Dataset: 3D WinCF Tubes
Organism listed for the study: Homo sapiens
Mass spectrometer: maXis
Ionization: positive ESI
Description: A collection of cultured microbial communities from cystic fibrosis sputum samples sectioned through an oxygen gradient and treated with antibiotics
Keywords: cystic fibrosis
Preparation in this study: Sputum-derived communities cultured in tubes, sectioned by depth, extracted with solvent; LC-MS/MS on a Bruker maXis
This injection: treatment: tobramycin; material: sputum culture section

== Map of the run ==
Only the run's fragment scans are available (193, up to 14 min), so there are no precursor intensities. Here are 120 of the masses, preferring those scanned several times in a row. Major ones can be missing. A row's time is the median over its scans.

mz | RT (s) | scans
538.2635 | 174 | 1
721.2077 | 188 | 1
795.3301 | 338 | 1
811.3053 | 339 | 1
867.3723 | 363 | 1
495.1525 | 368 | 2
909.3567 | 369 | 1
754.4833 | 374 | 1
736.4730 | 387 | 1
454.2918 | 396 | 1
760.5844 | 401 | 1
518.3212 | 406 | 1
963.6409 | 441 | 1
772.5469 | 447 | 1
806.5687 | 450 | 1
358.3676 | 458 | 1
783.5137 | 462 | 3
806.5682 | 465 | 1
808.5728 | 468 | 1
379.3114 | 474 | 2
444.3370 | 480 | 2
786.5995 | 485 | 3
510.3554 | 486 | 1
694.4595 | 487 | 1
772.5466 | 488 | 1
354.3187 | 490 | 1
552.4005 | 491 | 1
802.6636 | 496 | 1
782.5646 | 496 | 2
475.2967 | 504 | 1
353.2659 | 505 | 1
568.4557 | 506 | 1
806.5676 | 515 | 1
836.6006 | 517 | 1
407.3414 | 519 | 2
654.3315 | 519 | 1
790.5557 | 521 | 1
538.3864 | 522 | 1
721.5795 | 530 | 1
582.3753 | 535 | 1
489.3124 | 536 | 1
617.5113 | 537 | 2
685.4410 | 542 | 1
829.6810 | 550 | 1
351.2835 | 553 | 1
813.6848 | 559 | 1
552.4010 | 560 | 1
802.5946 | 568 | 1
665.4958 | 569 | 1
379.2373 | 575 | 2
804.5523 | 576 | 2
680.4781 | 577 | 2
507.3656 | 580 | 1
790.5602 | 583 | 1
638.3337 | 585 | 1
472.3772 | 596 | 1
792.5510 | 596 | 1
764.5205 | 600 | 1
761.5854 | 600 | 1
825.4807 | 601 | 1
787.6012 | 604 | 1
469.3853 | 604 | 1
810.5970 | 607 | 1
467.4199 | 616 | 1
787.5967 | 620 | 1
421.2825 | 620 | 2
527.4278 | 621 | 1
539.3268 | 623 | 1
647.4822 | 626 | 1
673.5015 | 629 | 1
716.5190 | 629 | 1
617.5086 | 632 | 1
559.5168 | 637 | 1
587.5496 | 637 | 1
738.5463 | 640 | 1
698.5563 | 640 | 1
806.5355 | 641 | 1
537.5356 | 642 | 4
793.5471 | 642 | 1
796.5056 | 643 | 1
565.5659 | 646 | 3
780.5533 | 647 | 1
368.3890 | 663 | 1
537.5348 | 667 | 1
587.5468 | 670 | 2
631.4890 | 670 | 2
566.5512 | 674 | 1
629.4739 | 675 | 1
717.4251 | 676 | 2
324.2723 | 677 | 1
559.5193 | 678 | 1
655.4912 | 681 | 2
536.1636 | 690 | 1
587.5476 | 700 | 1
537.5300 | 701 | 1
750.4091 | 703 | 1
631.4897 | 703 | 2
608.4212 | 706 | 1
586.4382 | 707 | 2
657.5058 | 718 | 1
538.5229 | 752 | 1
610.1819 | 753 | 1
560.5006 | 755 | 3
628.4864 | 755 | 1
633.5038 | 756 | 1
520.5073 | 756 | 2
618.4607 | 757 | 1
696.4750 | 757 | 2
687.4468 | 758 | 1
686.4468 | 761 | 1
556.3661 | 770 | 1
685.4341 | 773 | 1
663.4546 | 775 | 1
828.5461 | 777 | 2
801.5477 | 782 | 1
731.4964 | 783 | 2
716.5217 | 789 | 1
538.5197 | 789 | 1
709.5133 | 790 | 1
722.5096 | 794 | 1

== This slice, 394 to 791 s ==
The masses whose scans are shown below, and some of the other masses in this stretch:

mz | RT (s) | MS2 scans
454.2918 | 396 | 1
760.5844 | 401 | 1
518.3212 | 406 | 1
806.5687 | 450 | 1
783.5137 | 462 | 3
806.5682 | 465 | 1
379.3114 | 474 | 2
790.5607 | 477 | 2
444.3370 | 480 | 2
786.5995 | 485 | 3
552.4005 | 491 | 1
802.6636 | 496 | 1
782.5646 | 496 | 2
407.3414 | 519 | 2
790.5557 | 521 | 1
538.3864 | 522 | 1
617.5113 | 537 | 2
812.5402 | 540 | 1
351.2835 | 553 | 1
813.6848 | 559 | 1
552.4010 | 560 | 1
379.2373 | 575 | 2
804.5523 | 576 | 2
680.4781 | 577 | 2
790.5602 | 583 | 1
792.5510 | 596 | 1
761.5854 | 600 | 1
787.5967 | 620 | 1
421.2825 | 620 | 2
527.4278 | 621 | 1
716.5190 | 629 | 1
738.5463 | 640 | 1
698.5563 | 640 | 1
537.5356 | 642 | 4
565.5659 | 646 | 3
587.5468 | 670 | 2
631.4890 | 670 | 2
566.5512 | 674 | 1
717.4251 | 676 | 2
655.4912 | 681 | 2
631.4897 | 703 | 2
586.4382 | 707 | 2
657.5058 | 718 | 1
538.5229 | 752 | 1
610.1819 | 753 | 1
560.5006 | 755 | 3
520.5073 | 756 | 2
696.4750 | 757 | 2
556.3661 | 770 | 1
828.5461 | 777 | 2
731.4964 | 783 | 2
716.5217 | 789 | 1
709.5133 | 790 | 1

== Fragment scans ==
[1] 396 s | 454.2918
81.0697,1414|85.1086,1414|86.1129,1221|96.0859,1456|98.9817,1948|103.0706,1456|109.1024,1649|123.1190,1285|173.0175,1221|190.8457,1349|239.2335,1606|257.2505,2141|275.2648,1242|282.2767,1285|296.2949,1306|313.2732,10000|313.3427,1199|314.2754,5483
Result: Fragment formulas: 313.2732 C19H37O3+, 296.2949 C19H38NO+, 282.2767 C18H36NO+, 81.0697 C6H9+. Level 3: LPE 16:0 | C21H44NO7P | [M+H]+. Branching and the place of the chain on the backbone are not determined.

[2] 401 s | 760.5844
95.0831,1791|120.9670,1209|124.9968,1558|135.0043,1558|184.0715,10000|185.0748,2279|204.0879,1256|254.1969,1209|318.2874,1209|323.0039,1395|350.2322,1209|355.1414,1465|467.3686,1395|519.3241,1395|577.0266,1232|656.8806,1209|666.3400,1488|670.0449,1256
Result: Assigned ions: 467.3686 C28H51O5+, 350.2322 C20H32NO4+, 120.9670 C2H2O4P+. phosphatidylcholine; PC 34:1; C42H82NO8P; [M+H]+.

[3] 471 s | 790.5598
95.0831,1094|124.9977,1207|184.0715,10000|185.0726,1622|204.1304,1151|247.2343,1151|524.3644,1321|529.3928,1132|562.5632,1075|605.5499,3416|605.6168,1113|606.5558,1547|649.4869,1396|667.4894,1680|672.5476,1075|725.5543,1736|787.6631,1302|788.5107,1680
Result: Fragments: 667.4894 C35H72O9P+, 605.5499 C39H73O4+. Level 3: PS 36:1 | C42H80NO10P | [M+H]+.

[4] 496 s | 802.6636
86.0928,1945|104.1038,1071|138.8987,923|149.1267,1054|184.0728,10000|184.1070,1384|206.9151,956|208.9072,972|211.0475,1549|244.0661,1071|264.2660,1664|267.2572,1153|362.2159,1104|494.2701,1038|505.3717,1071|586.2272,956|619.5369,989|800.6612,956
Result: Tentatively the lipid PC O-38:1 (C46H92NO7P, [M+H]+).

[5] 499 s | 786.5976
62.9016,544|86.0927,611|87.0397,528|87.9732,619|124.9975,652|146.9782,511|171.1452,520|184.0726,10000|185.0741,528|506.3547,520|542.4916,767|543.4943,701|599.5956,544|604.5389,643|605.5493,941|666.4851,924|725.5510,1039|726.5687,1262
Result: Fragment formulas: 725.5510 C42H78O7P+, 605.5493 C39H73O4+. Composition C44H85NO8P+; not identified further. Class: Glycerophospholipids.

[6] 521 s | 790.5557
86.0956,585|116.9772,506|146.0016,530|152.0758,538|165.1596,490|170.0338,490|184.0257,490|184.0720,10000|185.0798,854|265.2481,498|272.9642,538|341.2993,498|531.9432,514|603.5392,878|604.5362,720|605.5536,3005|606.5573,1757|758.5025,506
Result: Fragments: 606.5573 C35H77NO4P+, 605.5536 C39H73O4+, 604.5362 C35H75NO4P+, 185.0798 C9H13O4+. Tentatively the lipid PS 36:1 (C42H80NO10P, [M+H]+).

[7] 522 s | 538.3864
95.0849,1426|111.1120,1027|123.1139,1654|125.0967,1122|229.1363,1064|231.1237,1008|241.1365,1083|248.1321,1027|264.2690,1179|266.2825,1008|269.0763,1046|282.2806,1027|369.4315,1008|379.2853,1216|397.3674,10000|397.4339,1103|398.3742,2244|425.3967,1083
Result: Fragments: 397.3674 C25H49O3+, 282.2806 C18H36NO+, 269.0763 C9H18O7P+, 264.2690 C18H34N+, 125.0967 C8H13O+, 95.0849 C7H11+. LPE 22:0, C27H56NO7P, [M+H]+; lysophosphatidylethanolamine by its class-specific fragments.

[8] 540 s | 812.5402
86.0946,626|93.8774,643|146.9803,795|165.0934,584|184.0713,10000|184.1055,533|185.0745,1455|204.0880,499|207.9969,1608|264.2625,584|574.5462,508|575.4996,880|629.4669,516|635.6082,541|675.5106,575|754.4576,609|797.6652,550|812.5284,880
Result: Peaks explained: 754.4576 C40H69NO10P+, 675.5106 C41H72O5P+, 575.4996 C37H67O4+. Likely formula C44H78NO10P ([M+H]+, ion C44H79NO10P+). Class: Glycerophospholipids.

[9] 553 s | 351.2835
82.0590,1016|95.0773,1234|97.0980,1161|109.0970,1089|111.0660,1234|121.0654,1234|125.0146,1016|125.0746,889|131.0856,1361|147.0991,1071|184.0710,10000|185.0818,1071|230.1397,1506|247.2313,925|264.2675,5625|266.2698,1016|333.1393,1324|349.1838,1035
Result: Small ions: 131.0856 C10H11+, 121.0654 C8H9O+.

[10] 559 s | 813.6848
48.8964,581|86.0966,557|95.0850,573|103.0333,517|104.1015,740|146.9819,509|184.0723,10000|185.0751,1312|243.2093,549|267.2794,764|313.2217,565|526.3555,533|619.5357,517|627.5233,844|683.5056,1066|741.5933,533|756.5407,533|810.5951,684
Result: Assigned ions: 313.2217 C13H34N2O4P+, 267.2794 C17H35N2+, 95.0850 C7H11+, 86.0966 C5H12N+. Likely the lipid SM 42:2;O2 (C47H93N2O6P, [M+H]+).

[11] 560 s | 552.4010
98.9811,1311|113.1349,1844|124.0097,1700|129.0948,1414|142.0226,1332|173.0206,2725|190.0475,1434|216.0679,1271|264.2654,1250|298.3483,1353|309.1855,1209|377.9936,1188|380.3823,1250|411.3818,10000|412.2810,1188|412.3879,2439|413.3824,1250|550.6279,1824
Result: Fragments: 411.3818 C26H51O3+, 190.0475 C3H13NO6P+, 173.0206 C3H10O6P+. Ion formula probably C28H59NO7P+. Class: Glycerophospholipids.

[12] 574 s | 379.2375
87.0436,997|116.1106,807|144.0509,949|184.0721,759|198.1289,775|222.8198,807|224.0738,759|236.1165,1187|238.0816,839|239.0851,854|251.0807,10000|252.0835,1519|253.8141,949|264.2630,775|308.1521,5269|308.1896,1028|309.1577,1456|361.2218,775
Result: Peaks explained: 251.0807 C15H11N2O2+, 87.0436 C4H7O2+. Likely formula C24H30N2O2 ([M+H]+, ion C24H31N2O2+). Class: Anthracenes.
Possible structures for C24H30N2O2 [M+H]+ (probability): 1,4-bis(pentylamino)anthracene-9,10-dione, CCCCCNc1ccc(NCCCCC)c2c1C(=O)c1ccccc1C2=O 38% | CCCCCNc1ccc(NCCC(C)C)c2c1C(=O)c1ccccc1C2=O (in silico) 5% | 1,4-bis(3-methylbutylamino)anthracene-9,10-dione, CC(C)CCNc1ccc(NCCC(C)C)c2c1C(=O)c1ccccc1C2=O 3% | other 54%

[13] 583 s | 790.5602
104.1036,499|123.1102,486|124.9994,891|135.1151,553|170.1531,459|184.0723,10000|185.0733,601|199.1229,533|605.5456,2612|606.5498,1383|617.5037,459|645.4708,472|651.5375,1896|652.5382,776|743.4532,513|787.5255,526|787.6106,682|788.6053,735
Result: Fragment formulas: 605.5456 C39H73O4+, 135.1151 C10H15+, 124.9994 C2H6O4P+. Likely the lipid PC 34:2;O2 (C42H80NO10P, [M+H]+).

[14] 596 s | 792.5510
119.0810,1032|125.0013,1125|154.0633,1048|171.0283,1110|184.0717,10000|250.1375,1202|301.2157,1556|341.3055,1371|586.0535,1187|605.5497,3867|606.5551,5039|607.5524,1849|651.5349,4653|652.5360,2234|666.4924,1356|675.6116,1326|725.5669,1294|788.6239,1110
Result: Fragment formulas: 605.5497 C39H73O4+, 341.3055 C21H41O3+, 301.2157 C20H29O2+. Ion formula probably C45H79NO8P+. Class: Glycerophospholipids.

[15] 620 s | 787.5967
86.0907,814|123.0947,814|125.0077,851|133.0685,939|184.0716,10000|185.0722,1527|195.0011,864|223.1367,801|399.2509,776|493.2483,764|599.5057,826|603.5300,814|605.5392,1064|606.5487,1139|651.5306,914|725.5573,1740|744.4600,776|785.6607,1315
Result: Ion formula probably C43H84N2O8P+.

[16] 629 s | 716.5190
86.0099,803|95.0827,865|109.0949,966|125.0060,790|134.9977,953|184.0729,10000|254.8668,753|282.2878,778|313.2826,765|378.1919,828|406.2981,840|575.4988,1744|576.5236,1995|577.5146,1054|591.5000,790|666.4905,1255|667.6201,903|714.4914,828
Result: Mass differences fit C2H8NO4P to 575.4988. Fragment formulas: 591.5000 C37H67O5+, 577.5146 C37H69O4+, 575.4988 C37H67O4+. Ion formula probably C39H75NO8P+. Class: Glycerophospholipids.

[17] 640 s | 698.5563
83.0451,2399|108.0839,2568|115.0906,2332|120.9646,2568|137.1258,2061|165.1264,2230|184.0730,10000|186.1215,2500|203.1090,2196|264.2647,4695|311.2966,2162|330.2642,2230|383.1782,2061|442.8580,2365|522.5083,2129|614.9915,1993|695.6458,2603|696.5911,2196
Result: Assigned ions: 330.2642 C18H36NO4+, 165.1264 C11H17O+. Fragments are those of a hexosylceramide. Mass fits HexCer 18:1;O2/16:1, C40H75NO8, as [M+H]+. Double-bond positions are not determined.

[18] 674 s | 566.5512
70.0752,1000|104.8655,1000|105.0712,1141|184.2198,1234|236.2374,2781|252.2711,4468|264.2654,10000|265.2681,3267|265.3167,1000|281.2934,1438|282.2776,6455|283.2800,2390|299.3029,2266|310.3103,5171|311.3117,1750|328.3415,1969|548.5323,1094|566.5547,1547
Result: Fragment formulas: 310.3103 C20H40NO+, 282.2776 C18H36NO+, 264.2654 C18H34N+, 236.2374 C16H30N+. The fragments point to ceramide: Cer 18:1;O2/18:0, C36H71NO3, [M+H]+.

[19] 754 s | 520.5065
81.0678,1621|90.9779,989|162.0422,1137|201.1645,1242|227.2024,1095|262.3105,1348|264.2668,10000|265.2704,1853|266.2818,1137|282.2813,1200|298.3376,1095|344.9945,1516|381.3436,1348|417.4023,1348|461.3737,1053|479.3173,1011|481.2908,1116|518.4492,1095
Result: Peaks explained: 266.2818 C18H36N+, 264.2668 C18H34N+, 201.1645 C15H21+. ceramide; Cer 18:1;O2/16:0; C34H67NO3; [M+H-H2O]+.

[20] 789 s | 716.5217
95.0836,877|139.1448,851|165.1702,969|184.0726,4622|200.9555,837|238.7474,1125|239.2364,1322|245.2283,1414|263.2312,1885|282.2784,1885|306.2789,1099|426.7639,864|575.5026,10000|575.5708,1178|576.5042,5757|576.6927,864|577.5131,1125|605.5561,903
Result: Fragments: 575.5026 C37H67O4+, 306.2789 C20H36NO+, 282.2784 C18H36NO+, 239.2364 C16H31O+. Composition C39H75NO8P+; not identified further. Class: Glycerophospholipids.

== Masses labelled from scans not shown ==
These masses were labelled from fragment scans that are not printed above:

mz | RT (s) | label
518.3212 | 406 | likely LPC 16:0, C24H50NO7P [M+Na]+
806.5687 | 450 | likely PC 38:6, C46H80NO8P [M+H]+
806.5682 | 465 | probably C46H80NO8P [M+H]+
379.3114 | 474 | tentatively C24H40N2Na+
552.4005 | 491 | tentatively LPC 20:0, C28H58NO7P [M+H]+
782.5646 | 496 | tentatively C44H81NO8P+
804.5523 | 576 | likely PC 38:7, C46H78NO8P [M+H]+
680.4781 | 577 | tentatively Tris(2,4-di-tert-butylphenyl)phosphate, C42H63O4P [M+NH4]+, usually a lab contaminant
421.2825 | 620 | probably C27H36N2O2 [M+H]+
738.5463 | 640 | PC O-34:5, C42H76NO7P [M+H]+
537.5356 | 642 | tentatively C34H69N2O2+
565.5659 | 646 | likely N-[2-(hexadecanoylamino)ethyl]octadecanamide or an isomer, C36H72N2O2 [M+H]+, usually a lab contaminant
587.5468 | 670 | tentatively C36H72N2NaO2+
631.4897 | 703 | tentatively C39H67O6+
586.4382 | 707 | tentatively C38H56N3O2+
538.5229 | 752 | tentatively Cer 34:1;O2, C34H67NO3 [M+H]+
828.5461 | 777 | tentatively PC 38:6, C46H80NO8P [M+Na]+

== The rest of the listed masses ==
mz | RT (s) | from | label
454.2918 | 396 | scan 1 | LPE 16:0, C21H44NO7P [M+H]+
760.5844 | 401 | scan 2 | PC 34:1, C42H82NO8P [M+H]+
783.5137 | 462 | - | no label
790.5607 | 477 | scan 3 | PS 36:1, C42H80NO10P [M+H]+
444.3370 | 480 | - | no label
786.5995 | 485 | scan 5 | C44H85NO8P+
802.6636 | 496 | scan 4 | tentatively PC O-38:1, C46H92NO7P [M+H]+
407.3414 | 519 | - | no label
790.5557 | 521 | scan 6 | tentatively PS 36:1, C42H80NO10P [M+H]+
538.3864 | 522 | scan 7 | LPE 22:0, C27H56NO7P [M+H]+
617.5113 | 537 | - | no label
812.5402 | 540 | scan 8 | probably C44H78NO10P [M+H]+
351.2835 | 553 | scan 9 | no label
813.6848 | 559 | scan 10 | likely SM 42:2;O2, C47H93N2O6P [M+H]+
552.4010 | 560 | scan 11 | tentatively C28H59NO7P+
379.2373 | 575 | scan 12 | probably C24H30N2O2 [M+H]+
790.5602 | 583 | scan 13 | likely PC 34:2;O2, C42H80NO10P [M+H]+
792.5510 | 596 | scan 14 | tentatively C45H79NO8P+
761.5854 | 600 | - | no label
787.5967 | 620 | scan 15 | tentatively C43H84N2O8P+
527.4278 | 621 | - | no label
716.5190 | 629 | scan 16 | tentatively C39H75NO8P+
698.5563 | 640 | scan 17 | HexCer 18:1;O2/16:1, C40H75NO8 [M+H]+
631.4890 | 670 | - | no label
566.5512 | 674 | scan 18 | Cer 18:1;O2/18:0, C36H71NO3 [M+H]+
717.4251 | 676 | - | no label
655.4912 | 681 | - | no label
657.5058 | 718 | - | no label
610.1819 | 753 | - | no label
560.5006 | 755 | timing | probably [M+Na]+ of the molecule that gives 538.5229 (tentatively Cer 34:1;O2)
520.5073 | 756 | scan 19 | Cer 18:1;O2/16:0, C34H67NO3 [M+H-H2O]+
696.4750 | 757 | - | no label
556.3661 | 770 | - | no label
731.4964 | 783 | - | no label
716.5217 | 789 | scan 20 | C39H75NO8P+
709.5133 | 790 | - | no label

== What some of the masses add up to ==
- At 752 s, 2 masses probably come from one molecule, tentatively Cer 34:1;O2 (C34H67NO3): 538.5229 [M+H]+ and 560.5006 [M+Na]+.